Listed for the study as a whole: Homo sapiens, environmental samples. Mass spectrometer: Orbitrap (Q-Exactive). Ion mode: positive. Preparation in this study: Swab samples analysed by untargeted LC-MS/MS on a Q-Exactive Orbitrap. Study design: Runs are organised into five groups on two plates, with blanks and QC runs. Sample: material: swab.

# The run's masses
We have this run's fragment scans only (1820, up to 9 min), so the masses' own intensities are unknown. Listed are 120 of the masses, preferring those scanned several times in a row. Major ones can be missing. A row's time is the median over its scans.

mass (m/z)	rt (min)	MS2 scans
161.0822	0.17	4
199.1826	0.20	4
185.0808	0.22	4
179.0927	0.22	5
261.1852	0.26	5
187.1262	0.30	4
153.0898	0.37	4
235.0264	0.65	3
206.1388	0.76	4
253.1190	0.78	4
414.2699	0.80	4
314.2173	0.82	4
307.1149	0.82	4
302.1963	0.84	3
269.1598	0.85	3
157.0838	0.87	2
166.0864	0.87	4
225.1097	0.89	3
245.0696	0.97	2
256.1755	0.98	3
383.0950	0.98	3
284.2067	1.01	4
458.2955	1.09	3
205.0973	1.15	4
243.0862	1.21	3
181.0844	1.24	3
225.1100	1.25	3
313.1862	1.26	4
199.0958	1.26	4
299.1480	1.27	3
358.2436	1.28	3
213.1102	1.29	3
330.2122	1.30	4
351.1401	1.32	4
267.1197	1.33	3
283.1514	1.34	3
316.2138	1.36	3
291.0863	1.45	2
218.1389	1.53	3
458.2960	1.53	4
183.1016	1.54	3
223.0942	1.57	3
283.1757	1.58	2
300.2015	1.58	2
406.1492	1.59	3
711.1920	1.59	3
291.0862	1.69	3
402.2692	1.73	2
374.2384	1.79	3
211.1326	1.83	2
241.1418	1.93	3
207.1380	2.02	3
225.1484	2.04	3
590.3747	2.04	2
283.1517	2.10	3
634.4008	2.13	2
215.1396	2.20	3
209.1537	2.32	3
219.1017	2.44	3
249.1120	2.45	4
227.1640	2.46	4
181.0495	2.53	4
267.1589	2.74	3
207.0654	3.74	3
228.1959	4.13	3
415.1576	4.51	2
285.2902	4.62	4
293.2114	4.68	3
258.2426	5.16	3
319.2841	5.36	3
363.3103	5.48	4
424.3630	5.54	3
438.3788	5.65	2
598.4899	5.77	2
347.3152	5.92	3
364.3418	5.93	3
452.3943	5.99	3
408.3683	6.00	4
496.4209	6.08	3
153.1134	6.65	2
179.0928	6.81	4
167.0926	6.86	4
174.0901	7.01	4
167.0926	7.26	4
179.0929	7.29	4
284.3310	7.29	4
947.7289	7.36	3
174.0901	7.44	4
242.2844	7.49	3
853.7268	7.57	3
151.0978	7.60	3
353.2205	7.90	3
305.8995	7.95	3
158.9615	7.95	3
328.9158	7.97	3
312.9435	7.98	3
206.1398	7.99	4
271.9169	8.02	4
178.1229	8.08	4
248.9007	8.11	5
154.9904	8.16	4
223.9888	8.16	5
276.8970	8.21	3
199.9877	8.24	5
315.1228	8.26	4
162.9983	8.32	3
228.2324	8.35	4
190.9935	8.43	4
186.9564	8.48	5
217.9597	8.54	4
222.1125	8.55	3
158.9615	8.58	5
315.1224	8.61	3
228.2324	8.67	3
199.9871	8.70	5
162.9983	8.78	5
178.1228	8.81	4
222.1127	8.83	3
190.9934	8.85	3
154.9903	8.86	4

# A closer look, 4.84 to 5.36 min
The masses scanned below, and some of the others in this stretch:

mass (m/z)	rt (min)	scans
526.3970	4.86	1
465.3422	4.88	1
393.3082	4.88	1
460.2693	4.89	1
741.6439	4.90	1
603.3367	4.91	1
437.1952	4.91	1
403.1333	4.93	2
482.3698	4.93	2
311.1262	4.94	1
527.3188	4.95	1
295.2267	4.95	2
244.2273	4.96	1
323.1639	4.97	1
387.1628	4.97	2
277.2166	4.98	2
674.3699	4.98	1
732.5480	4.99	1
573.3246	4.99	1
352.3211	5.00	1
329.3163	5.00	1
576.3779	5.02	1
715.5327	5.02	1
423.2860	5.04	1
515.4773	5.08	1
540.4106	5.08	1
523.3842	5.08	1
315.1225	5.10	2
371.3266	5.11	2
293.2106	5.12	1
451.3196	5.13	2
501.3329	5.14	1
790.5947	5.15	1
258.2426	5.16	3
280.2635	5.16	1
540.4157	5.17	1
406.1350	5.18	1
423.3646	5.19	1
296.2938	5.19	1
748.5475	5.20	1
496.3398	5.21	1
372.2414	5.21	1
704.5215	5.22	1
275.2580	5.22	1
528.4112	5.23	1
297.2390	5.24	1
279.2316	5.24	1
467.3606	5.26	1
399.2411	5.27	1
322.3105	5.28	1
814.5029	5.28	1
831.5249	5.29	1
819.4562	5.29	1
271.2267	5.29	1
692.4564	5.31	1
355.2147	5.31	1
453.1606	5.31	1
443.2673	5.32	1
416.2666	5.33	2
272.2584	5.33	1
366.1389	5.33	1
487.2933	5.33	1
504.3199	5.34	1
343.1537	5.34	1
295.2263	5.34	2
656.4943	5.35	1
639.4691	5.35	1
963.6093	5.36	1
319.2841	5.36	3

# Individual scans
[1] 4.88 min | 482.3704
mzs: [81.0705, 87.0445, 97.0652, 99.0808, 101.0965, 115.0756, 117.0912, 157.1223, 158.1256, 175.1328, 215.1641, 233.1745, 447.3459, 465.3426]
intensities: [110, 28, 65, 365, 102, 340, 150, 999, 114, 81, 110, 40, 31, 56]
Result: Ion C24H52NO8+, likely [M+NH4]+ of C24H48O8; structure open.
Ranked candidates for C24H48O8 [M+NH4]+:
- 0.16 C=CCOCC(C)OCC(C)OCC(C)OCC(C)OCC(C)OCC(C)OCC(C)O (in silico)
- 0.05 1,5,9,13,17,21,25,29-octaoxacyclodotriacontane, C1COCCCOCCCOCCCOCCCOCCCOCCCOCCCOC1
- 0.05 CCC(C)(C)C(=O)OCCCOCCCOCCCOCCCOCCCOCCCO
- 0.74 other
Peak assignments:
- 81.0705 C6H9+
- 97.0652 C6H9O+
- 99.0808 C6H11O+
- 101.0965 C6H13O+
- 115.0756 C6H11O2+
- 117.0912 C6H13O2+
- 157.1223 C9H17O2+
- 175.1328 C9H19O3+
- 215.1641 C12H23O3+
- 233.1745 C12H25O4+
- 465.3426 C24H49O8+

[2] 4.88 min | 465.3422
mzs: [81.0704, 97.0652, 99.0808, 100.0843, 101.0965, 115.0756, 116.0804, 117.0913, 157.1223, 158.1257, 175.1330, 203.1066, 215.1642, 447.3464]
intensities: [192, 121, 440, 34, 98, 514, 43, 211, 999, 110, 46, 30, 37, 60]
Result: Comes out with scan 1, and together they fit one molecule, C24H48O8, as [M+NH4]+ there and [M+H]+ here. The ion is then C24H49O8+.
Ranked candidates for C24H48O8 [M+H]+:
- 0.16 C=CCOCC(C)OCC(C)OCC(C)OCC(C)OCC(C)OCC(C)OCC(C)O (in silico)
- 0.03 CCC(C)(C)C(=O)OCC(C)OCC(C)OCC(C)OCC(C)OCC(C)OCC(C)O
- 0.81 other
Peak assignments:
- 81.0704 C6H9+
- 97.0652 C6H9O+
- 99.0808 C6H11O+
- 101.0965 C6H13O+
- 115.0756 C6H11O2+
- 117.0913 C6H13O2+
- 157.1223 C9H17O2+
- 175.1330 C9H19O3+

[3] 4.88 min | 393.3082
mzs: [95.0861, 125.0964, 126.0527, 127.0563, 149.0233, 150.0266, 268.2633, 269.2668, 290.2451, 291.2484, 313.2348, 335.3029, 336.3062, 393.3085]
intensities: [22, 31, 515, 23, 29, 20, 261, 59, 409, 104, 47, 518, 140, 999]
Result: Likely Myristamidopropyl betaine, CCCCCCCCCCCCCC(=O)NCCC[N+](C)(C)CC(=O)[O-] or a close isomer (C21H42N2O3, [M+Na]+). Class: Carboxylic acids and derivatives.
Peak assignments:
- 95.0861 C7H11+
- 125.0964 C8H13O+
- 126.0527 C4H9NNaO2+
- 268.2633 C17H34NO+
- 290.2451 C17H33NNaO+
- 335.3029 C19H40N2NaO+
- 393.3085 C21H42N2NaO3+ (precursor)

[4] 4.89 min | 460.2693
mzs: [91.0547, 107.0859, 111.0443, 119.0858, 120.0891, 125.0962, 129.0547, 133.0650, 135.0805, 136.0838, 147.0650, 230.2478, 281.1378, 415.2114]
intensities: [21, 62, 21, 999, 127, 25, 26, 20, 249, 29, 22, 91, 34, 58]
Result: Ion formula probably C25H35N5NaO2+. This scan alone may not settle the call.
Peak assignments:
- 107.0859 C8H11+
- 119.0858 C9H11+
- 135.0805 C9H11O+
- 415.2114 C23H28N4NaO2+

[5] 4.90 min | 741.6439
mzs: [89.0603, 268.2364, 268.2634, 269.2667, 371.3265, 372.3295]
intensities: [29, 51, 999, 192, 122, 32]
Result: Ion formula probably C42H85N4O6+.
Peak assignments:
- 268.2634 C17H34NO+
- 371.3265 C21H43N2O3+

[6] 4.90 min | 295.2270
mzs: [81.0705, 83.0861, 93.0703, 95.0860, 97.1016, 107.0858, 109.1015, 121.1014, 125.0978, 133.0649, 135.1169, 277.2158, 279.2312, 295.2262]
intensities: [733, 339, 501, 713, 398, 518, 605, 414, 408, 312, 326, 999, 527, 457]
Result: Ion formula C18H31O3+; adduct and structure open.
Peak assignments:
- 81.0705 C6H9+
- 83.0861 C6H11+
- 93.0703 C7H9+
- 95.0860 C7H11+
- 97.1016 C7H13+
- 107.0858 C8H11+
- 109.1015 C8H13+
- 121.1014 C9H13+
- 133.0649 C9H9O+
- 135.1169 C10H15+
- 277.2158 C18H29O2+
- 295.2262 C18H31O3+ (precursor)

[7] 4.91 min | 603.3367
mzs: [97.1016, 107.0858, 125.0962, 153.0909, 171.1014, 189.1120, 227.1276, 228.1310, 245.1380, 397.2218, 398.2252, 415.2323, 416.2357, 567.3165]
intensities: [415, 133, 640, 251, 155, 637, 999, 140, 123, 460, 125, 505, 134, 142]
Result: Ion formula probably C30H51O12+.
Peak assignments:
- 97.1016 C7H13+
- 107.0858 C8H11+
- 125.0962 C8H13O+
- 153.0909 C9H13O2+
- 171.1014 C9H15O3+
- 189.1120 C9H17O4+
- 227.1276 C12H19O4+
- 245.1380 C12H21O5+
- 397.2218 C21H33O7+
- 415.2323 C21H35O8+
- 567.3165 C30H47O10+

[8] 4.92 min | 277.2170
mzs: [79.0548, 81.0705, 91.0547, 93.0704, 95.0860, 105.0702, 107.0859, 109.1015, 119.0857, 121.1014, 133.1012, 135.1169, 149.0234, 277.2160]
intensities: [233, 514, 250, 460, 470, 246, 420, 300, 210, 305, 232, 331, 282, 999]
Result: Ion formula C18H29O2+; adduct and structure open.
Peak assignments:
- 79.0548 C6H7+
- 81.0705 C6H9+
- 91.0547 C7H7+
- 93.0704 C7H9+
- 95.0860 C7H11+
- 105.0702 C8H9+
- 107.0859 C8H11+
- 109.1015 C8H13+
- 119.0857 C9H11+
- 121.1014 C9H13+
- 135.1169 C10H15+
- 277.2160 C18H29O2+ (precursor)

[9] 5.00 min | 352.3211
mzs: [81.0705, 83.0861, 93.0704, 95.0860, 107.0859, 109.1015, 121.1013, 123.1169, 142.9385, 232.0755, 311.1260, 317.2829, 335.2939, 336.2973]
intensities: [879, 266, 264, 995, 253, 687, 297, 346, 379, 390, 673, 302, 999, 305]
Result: A weak lead: FA 22:3, C22H38O2, [M+NH4]+.
Peak assignments:
- 81.0705 C6H9+
- 83.0861 C6H11+
- 93.0704 C7H9+
- 95.0860 C7H11+
- 107.0859 C8H11+
- 109.1015 C8H13+
- 121.1013 C9H13+
- 123.1169 C9H15+
- 335.2939 C22H39O2+

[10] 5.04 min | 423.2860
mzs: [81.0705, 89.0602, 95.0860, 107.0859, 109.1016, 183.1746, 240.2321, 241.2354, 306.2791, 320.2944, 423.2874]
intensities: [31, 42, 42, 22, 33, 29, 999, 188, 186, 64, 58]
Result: Ranked ion formulas (unconfirmed): C23H39N2O5+, score 0.34.

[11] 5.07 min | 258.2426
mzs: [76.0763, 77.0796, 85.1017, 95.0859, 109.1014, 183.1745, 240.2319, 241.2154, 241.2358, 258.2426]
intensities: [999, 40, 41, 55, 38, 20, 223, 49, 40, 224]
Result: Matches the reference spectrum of Lauric isopropanolamide. Formula C15H31NO2, ion [M+H]+, structure CCCCCCCCCCCC(=O)NCC(C)O. Chain isomers are possible.
Peak assignments:
- 76.0763 C3H10NO+
- 85.1017 C6H13+
- 95.0859 C7H11+
- 109.1014 C8H13+
- 183.1745 C12H23O+
- 240.2319 C15H30NO+
- 258.2426 C15H32NO2+ (precursor)

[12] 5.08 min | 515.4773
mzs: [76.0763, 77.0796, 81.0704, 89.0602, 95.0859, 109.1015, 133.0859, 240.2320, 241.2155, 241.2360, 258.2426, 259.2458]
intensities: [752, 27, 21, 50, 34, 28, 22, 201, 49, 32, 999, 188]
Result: Comes out with scan 11, and together they fit one molecule, C15H31NO2, as [M+H]+ there and [2M+H]+ here. The ion is then C30H63N2O4+.
Peak assignments:
- 76.0763 C3H10NO+
- 240.2320 C15H30NO+
- 258.2426 C15H32NO2+

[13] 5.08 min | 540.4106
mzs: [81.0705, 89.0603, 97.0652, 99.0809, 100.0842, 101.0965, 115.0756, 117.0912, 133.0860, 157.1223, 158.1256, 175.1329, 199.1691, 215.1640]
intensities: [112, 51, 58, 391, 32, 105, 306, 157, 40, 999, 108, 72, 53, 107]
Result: Ion C27H58NO9+, likely [M+NH4]+ of C27H54O9; structure open. Class: Organooxygen compounds.
Ranked candidates for C27H54O9 [M+NH4]+:
- 0.20 C=CCOCC(C)OCC(C)OCC(C)OCC(C)OCC(C)OCC(C)OCC(C)OCC(C)O (in silico)
- 0.80 other
Peak assignments:
- 81.0705 C6H9+
- 89.0603 C4H9O2+
- 97.0652 C6H9O+
- 99.0809 C6H11O+
- 101.0965 C6H13O+
- 115.0756 C6H11O2+
- 117.0912 C6H13O2+
- 157.1223 C9H17O2+
- 175.1329 C9H19O3+
- 199.1691 C12H23O2+
- 215.1640 C12H23O3+

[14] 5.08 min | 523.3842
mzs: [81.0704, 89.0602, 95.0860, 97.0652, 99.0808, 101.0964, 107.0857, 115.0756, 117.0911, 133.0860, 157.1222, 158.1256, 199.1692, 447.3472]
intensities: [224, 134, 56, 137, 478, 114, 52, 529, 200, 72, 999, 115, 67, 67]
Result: Elutes with scan 13, and together they fit one molecule, C27H54O9, as [M+NH4]+ there and [M+H]+ here. The ion is then C27H55O9+.
Peak assignments:
- 81.0704 C6H9+
- 89.0602 C4H9O2+
- 95.0860 C7H11+
- 97.0652 C6H9O+
- 99.0808 C6H11O+
- 101.0964 C6H13O+
- 107.0857 C8H11+
- 115.0756 C6H11O2+
- 117.0911 C6H13O2+
- 157.1222 C9H17O2+
- 199.1692 C12H23O2+

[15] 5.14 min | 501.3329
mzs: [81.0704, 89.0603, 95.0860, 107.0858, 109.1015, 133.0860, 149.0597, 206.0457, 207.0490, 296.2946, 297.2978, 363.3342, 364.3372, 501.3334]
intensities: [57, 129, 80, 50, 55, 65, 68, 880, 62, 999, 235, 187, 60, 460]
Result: Low-mass fragments fit 109.1015 C8H13+, 95.0860 C7H11+, 89.0603 C4H9O2+, 81.0704 C6H9+.

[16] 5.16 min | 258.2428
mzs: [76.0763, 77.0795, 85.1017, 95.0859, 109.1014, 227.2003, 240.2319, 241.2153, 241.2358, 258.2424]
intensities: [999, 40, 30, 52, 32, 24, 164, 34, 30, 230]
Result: C15H31NO2, seen as [M+H]+. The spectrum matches Lauric isopropanolamide, C(CCCCC)CCCCCC(=O)NCC(C)O (MSI level 2). The spectrum does not place double bonds or branches.
Peak assignments:
- 76.0763 C3H10NO+
- 85.1017 C6H13+
- 95.0859 C7H11+
- 109.1014 C8H13+
- 240.2319 C15H30NO+
- 258.2424 C15H32NO2+ (precursor)

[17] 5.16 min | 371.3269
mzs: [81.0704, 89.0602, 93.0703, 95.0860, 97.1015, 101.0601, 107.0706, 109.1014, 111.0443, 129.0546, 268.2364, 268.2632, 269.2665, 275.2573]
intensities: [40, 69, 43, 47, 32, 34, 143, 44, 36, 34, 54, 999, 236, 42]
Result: Ion formula C21H43N2O3+; adduct and structure open.
Peak assignments:
- 93.0703 C7H9+
- 95.0860 C7H11+
- 107.0706 C4H11O3+
- 109.1014 C8H13+
- 268.2632 C17H34NO+

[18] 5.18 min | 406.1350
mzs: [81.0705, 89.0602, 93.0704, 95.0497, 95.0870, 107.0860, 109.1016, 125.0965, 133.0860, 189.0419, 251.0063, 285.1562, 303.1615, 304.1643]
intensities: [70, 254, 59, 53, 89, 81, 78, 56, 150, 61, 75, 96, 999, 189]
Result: Low-mass fragments fit 125.0965 C8H13O+, 109.1016 C8H13+, 107.0860 C8H11+, 95.0497 C6H7O+, 93.0704 C7H9+, 89.0602 C4H9O2+, 81.0705 C6H9+. Commonly read as 89.0602 (polyethylene glycol unit), though other structures fit.

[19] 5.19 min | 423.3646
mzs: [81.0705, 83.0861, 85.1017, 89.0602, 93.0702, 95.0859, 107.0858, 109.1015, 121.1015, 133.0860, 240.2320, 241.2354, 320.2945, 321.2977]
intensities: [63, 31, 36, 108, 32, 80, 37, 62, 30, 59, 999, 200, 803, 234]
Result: Low-mass fragments fit 109.1015 C8H13+, 95.0859 C7H11+, 89.0602 C4H9O2+, 81.0705 C6H9+.

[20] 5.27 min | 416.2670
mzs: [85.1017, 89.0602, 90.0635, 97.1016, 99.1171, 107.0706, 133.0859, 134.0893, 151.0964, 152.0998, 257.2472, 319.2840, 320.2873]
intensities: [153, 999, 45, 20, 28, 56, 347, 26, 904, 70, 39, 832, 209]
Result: Likely 2-[2-(2-dodecoxyethoxy)ethoxy]ethyl hydrogen sulfate, CCCCCCCCCCCCOCCOCCOCCOS(=O)(=O)O or a close isomer (C18H38O7S, [M+NH4]+). Class: Organic sulfuric acids and derivatives.
Peak assignments:
- 85.1017 C6H13+
- 89.0602 C4H9O2+
- 107.0706 C4H11O3+
- 151.0964 C6H15O4+
- 319.2840 C18H39O4+

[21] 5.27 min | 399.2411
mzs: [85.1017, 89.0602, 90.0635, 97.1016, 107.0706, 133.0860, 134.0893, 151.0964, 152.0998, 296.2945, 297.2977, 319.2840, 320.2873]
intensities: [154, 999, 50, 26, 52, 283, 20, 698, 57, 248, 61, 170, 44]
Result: Appears at about the same time as scan 20, and together they fit one molecule, C18H38O7S, as [M+NH4]+ there and [M+H]+ here. [M+H]+ of C18H38O7S; a weak lead is 2-[2-(2-dodecoxyethoxy)ethoxy]ethyl hydrogen sulfate, CCCCCCCCCCCCOCCOCCOCCOS(=O)(=O)O or something close to it. Class: Organic sulfuric acids and derivatives.
Peak assignments:
- 85.1017 C6H13+
- 89.0602 C4H9O2+
- 107.0706 C4H11O3+
- 151.0964 C6H15O4+
- 319.2840 C18H39O4+

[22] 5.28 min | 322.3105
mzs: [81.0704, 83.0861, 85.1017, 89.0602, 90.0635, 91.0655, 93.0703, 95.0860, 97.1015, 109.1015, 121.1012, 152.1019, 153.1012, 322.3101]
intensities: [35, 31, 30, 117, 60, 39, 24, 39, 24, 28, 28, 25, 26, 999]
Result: Ion formula C21H40NO+; adduct and structure open. Another ion of the same compound would help confirm this.

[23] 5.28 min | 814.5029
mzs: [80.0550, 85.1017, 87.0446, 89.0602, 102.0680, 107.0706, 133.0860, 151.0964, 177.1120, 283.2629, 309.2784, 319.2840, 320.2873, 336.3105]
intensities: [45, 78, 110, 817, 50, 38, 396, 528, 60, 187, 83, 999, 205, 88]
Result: [2M+NH4]+ of C18H38O7S; a weak lead is 2-[2-(2-dodecoxyethoxy)ethoxy]ethyl hydrogen sulfate, CCCCCCCCCCCCOCCOCCOCCOS(=O)(=O)O or something close to it. Class: Organic sulfuric acids and derivatives. Another ion of the same compound would help confirm this.
Peak assignments:
- 85.1017 C6H13+
- 87.0446 C4H7O2+
- 89.0602 C4H9O2+
- 151.0964 C6H15O4+
- 177.1120 C8H17O4+
- 283.2629 C18H35O2+
- 309.2784 C20H37O2+
- 319.2840 C18H39O4+

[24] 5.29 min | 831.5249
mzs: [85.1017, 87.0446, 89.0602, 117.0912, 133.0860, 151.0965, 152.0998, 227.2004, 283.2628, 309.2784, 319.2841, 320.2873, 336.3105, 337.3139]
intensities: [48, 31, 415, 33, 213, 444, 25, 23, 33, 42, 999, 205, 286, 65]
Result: Low-mass fragments fit 89.0602 C4H9O2+. Commonly read as 89.0602 (polyethylene glycol unit), though other structures fit.

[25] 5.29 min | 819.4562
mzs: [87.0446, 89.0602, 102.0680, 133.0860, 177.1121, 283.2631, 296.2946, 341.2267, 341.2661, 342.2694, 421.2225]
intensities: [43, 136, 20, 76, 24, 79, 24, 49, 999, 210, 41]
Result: Appears at about the same time as scan 23, and together they fit one molecule, C18H38O7S, as [2M+NH4]+ there and [2M+Na]+ here. [2M+Na]+ of C18H38O7S; a weak lead is 2-[2-(2-dodecoxyethoxy)ethoxy]ethyl hydrogen sulfate, CCCCCCCCCCCCOCCOCCOCCOS(=O)(=O)O or something close to it. Another ion of the same compound would help confirm this.
Peak assignments:
- 87.0446 C4H7O2+
- 89.0602 C4H9O2+
- 283.2631 C18H35O2+
- 341.2661 C18H38NaO4+

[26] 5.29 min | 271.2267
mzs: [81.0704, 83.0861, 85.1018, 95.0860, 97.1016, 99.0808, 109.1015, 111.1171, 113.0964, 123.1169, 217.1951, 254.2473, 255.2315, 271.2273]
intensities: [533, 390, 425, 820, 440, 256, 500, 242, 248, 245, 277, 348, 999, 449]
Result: Ion formula C16H31O3+; adduct and structure open.
Peak assignments:
- 81.0704 C6H9+
- 83.0861 C6H11+
- 85.1018 C6H13+
- 95.0860 C7H11+
- 97.1016 C7H13+
- 99.0808 C6H11O+
- 109.1015 C8H13+
- 111.1171 C8H15+
- 113.0964 C7H13O+
- 123.1169 C9H15+
- 217.1951 C16H25+
- 271.2273 C16H31O3+ (precursor)

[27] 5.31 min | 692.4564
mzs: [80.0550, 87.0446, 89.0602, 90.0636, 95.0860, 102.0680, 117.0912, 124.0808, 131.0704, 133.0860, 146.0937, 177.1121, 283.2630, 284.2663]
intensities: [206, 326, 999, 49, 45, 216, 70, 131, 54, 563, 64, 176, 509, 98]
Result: Ion formula probably C35H66NO12+. This scan alone may not settle the call.
Ranked candidates for C35H62O12 [M+NH4]+:
- 0.17 CCCCCCCCCc1ccc(OCCOCCOCCOCCOCCOCCOCCOCCOCCOCC(=O)O)cc1
- 0.83 other
Peak assignments:
- 87.0446 C4H7O2+
- 89.0602 C4H9O2+
- 95.0860 C7H11+
- 117.0912 C6H13O2+
- 131.0704 C6H11O3+
- 177.1121 C8H17O4+
- 283.2630 C18H35O2+

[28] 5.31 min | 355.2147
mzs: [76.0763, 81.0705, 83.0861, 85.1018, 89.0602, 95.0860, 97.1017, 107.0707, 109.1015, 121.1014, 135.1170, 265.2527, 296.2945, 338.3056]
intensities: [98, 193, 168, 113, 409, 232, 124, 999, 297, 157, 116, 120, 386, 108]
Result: [M+H]+ of C16H34O6S; a weak lead is 2-(2-dodecoxyethoxy)ethyl hydrogen sulfate, CCCCCCCCCCCCOCCOCCOS(=O)(=O)O or something close to it.
Peak assignments:
- 81.0705 C6H9+
- 83.0861 C6H11+
- 85.1018 C6H13+
- 89.0602 C4H9O2+
- 95.0860 C7H11+
- 97.1017 C7H13+
- 107.0707 C4H11O3+
- 109.1015 C8H13+
- 121.1014 C9H13+
- 135.1170 C10H15+

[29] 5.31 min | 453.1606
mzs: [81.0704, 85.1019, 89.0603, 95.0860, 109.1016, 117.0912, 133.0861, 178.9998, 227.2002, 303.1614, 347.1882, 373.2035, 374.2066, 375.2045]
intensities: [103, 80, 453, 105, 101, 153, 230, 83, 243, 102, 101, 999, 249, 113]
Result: Ion formula probably C26H26N2NaO2S+. Much of the strong signal is not assigned to this ion.

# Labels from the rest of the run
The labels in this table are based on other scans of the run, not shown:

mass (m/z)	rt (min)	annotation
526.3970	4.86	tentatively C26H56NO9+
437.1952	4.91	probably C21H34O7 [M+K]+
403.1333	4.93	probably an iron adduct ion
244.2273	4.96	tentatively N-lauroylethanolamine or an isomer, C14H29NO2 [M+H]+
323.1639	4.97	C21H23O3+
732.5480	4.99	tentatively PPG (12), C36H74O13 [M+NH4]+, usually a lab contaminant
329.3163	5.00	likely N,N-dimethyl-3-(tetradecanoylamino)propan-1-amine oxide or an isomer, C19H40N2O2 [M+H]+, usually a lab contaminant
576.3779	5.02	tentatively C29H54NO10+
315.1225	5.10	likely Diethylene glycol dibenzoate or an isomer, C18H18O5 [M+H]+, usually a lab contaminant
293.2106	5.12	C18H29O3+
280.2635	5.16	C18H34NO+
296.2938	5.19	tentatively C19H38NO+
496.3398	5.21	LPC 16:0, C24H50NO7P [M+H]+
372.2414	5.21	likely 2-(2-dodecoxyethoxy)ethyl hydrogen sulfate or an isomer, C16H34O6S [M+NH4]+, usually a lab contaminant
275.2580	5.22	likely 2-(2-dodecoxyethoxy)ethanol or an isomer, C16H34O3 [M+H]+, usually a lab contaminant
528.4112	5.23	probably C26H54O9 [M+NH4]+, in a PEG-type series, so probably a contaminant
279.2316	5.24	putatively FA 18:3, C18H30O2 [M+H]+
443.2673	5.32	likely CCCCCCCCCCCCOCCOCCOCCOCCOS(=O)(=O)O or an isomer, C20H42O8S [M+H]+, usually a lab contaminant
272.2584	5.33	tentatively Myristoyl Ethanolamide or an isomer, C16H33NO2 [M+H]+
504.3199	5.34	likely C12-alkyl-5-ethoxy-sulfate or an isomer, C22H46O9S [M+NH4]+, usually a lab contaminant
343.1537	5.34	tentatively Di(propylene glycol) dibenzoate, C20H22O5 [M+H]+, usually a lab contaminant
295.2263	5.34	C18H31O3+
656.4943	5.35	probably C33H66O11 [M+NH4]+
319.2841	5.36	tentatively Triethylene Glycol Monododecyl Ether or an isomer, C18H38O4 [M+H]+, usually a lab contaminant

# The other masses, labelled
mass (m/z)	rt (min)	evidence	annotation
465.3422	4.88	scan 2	probably C24H48O8 [M+H]+
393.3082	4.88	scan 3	likely Myristamidopropyl betaine or an isomer, C21H42N2O3 [M+Na]+, usually a lab contaminant
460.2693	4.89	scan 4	tentatively C25H35N5NaO2+
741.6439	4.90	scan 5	tentatively C42H85N4O6+
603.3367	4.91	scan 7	tentatively C30H51O12+
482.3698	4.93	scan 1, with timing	probably [M+NH4]+ of the molecule that gives 465.3422 (C24H48O8)
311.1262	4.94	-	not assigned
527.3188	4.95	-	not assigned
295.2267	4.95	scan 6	C18H31O3+
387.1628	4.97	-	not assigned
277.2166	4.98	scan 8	C18H29O2+
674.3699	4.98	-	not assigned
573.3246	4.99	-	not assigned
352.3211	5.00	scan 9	tentatively FA 22:3, C22H38O2 [M+NH4]+
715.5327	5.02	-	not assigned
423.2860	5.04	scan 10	not assigned
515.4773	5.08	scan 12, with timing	probably [2M+H]+ of the molecule that gives 258.2426 (putatively Lauric isopropanolamide or an isomer)
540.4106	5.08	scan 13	probably C27H54O9 [M+NH4]+
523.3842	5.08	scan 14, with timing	probably [M+H]+ of the molecule that gives 540.4106 (C27H54O9)
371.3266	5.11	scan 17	C21H43N2O3+
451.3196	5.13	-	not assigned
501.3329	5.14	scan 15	not assigned
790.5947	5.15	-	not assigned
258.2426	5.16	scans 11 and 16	putatively Lauric isopropanolamide or an isomer, C15H31NO2 [M+H]+
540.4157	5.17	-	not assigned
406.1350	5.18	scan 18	not assigned
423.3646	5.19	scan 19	not assigned
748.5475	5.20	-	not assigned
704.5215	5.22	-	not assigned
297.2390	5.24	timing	probably [M+Na]+ of the molecule that gives 275.2580 (likely 2-(2-dodecoxyethoxy)ethanol or an isomer), usually a lab contaminant
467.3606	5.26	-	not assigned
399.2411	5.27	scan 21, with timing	probably [M+H]+ of the molecule that gives 416.2666 (C18H38O7S), usually a lab contaminant
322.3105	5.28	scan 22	probably C21H40NO+
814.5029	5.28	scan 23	tentatively 2-[2-(2-dodecoxyethoxy)ethoxy]ethyl hydrogen sulfate or an isomer, C18H38O7S [2M+NH4]+, usually a lab contaminant
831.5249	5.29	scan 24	not assigned
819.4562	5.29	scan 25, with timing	probably [2M+Na]+ of the molecule that gives 814.5029 (C18H38O7S), usually a lab contaminant
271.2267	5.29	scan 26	C16H31O3+
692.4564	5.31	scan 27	tentatively C35H66NO12+
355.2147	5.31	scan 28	tentatively 2-(2-dodecoxyethoxy)ethyl hydrogen sulfate or an isomer, C16H34O6S [M+H]+, usually a lab contaminant
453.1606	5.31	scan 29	tentatively C26H26N2NaO2S+ (the spectrum may be mixed)
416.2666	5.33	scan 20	likely 2-[2-(2-dodecoxyethoxy)ethoxy]ethyl hydrogen sulfate or an isomer, C18H38O7S [M+NH4]+, usually a lab contaminant
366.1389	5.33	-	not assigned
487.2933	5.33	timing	probably [M+H]+ of the molecule that gives 504.3199 (likely C12-alkyl-5-ethoxy-sulfate or an isomer), usually a lab contaminant
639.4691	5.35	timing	probably [M+H]+ of the molecule that gives 656.4943 (C33H66O11)
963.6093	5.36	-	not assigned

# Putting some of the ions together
- At 4.88 min, 2 masses probably come from one molecule, C24H48O8: 465.3422 [M+H]+ and 482.3698 [M+NH4]+.
- At 5.08 min, 2 masses probably come from one molecule, C27H54O9: 540.4106 [M+NH4]+ and 523.3842 [M+H]+.
- At 5.16 min, 2 masses probably come from one molecule, putatively Lauric isopropanolamide or an isomer (C15H31NO2): 258.2426 [M+H]+ and 515.4773 [2M+H]+.
- At 5.22 min, 2 masses probably come from one molecule, likely 2-(2-dodecoxyethoxy)ethanol or an isomer (C16H34O3), usually a lab contaminant: 275.2580 [M+H]+ and 297.2390 [M+Na]+.
- At 5.28 min, 2 masses probably come from one molecule, tentatively 2-[2-(2-dodecoxyethoxy)ethoxy]ethyl hydrogen sulfate or an isomer (C18H38O7S), usually a lab contaminant: 814.5029 [2M+NH4]+ and 819.4562 [2M+Na]+.
- At 5.33 min, 2 masses probably come from one molecule, likely 2-[2-(2-dodecoxyethoxy)ethoxy]ethyl hydrogen sulfate or an isomer (C18H38O7S), usually a lab contaminant: 416.2666 [M+NH4]+ and 399.2411 [M+H]+.
- At 5.34 min, 2 masses probably come from one molecule, likely C12-alkyl-5-ethoxy-sulfate or an isomer (C22H46O9S), usually a lab contaminant: 504.3199 [M+NH4]+ and 487.2933 [M+H]+.
- At 5.35 min, 2 masses probably come from one molecule, C33H66O11: 656.4943 [M+NH4]+ and 639.4691 [M+H]+.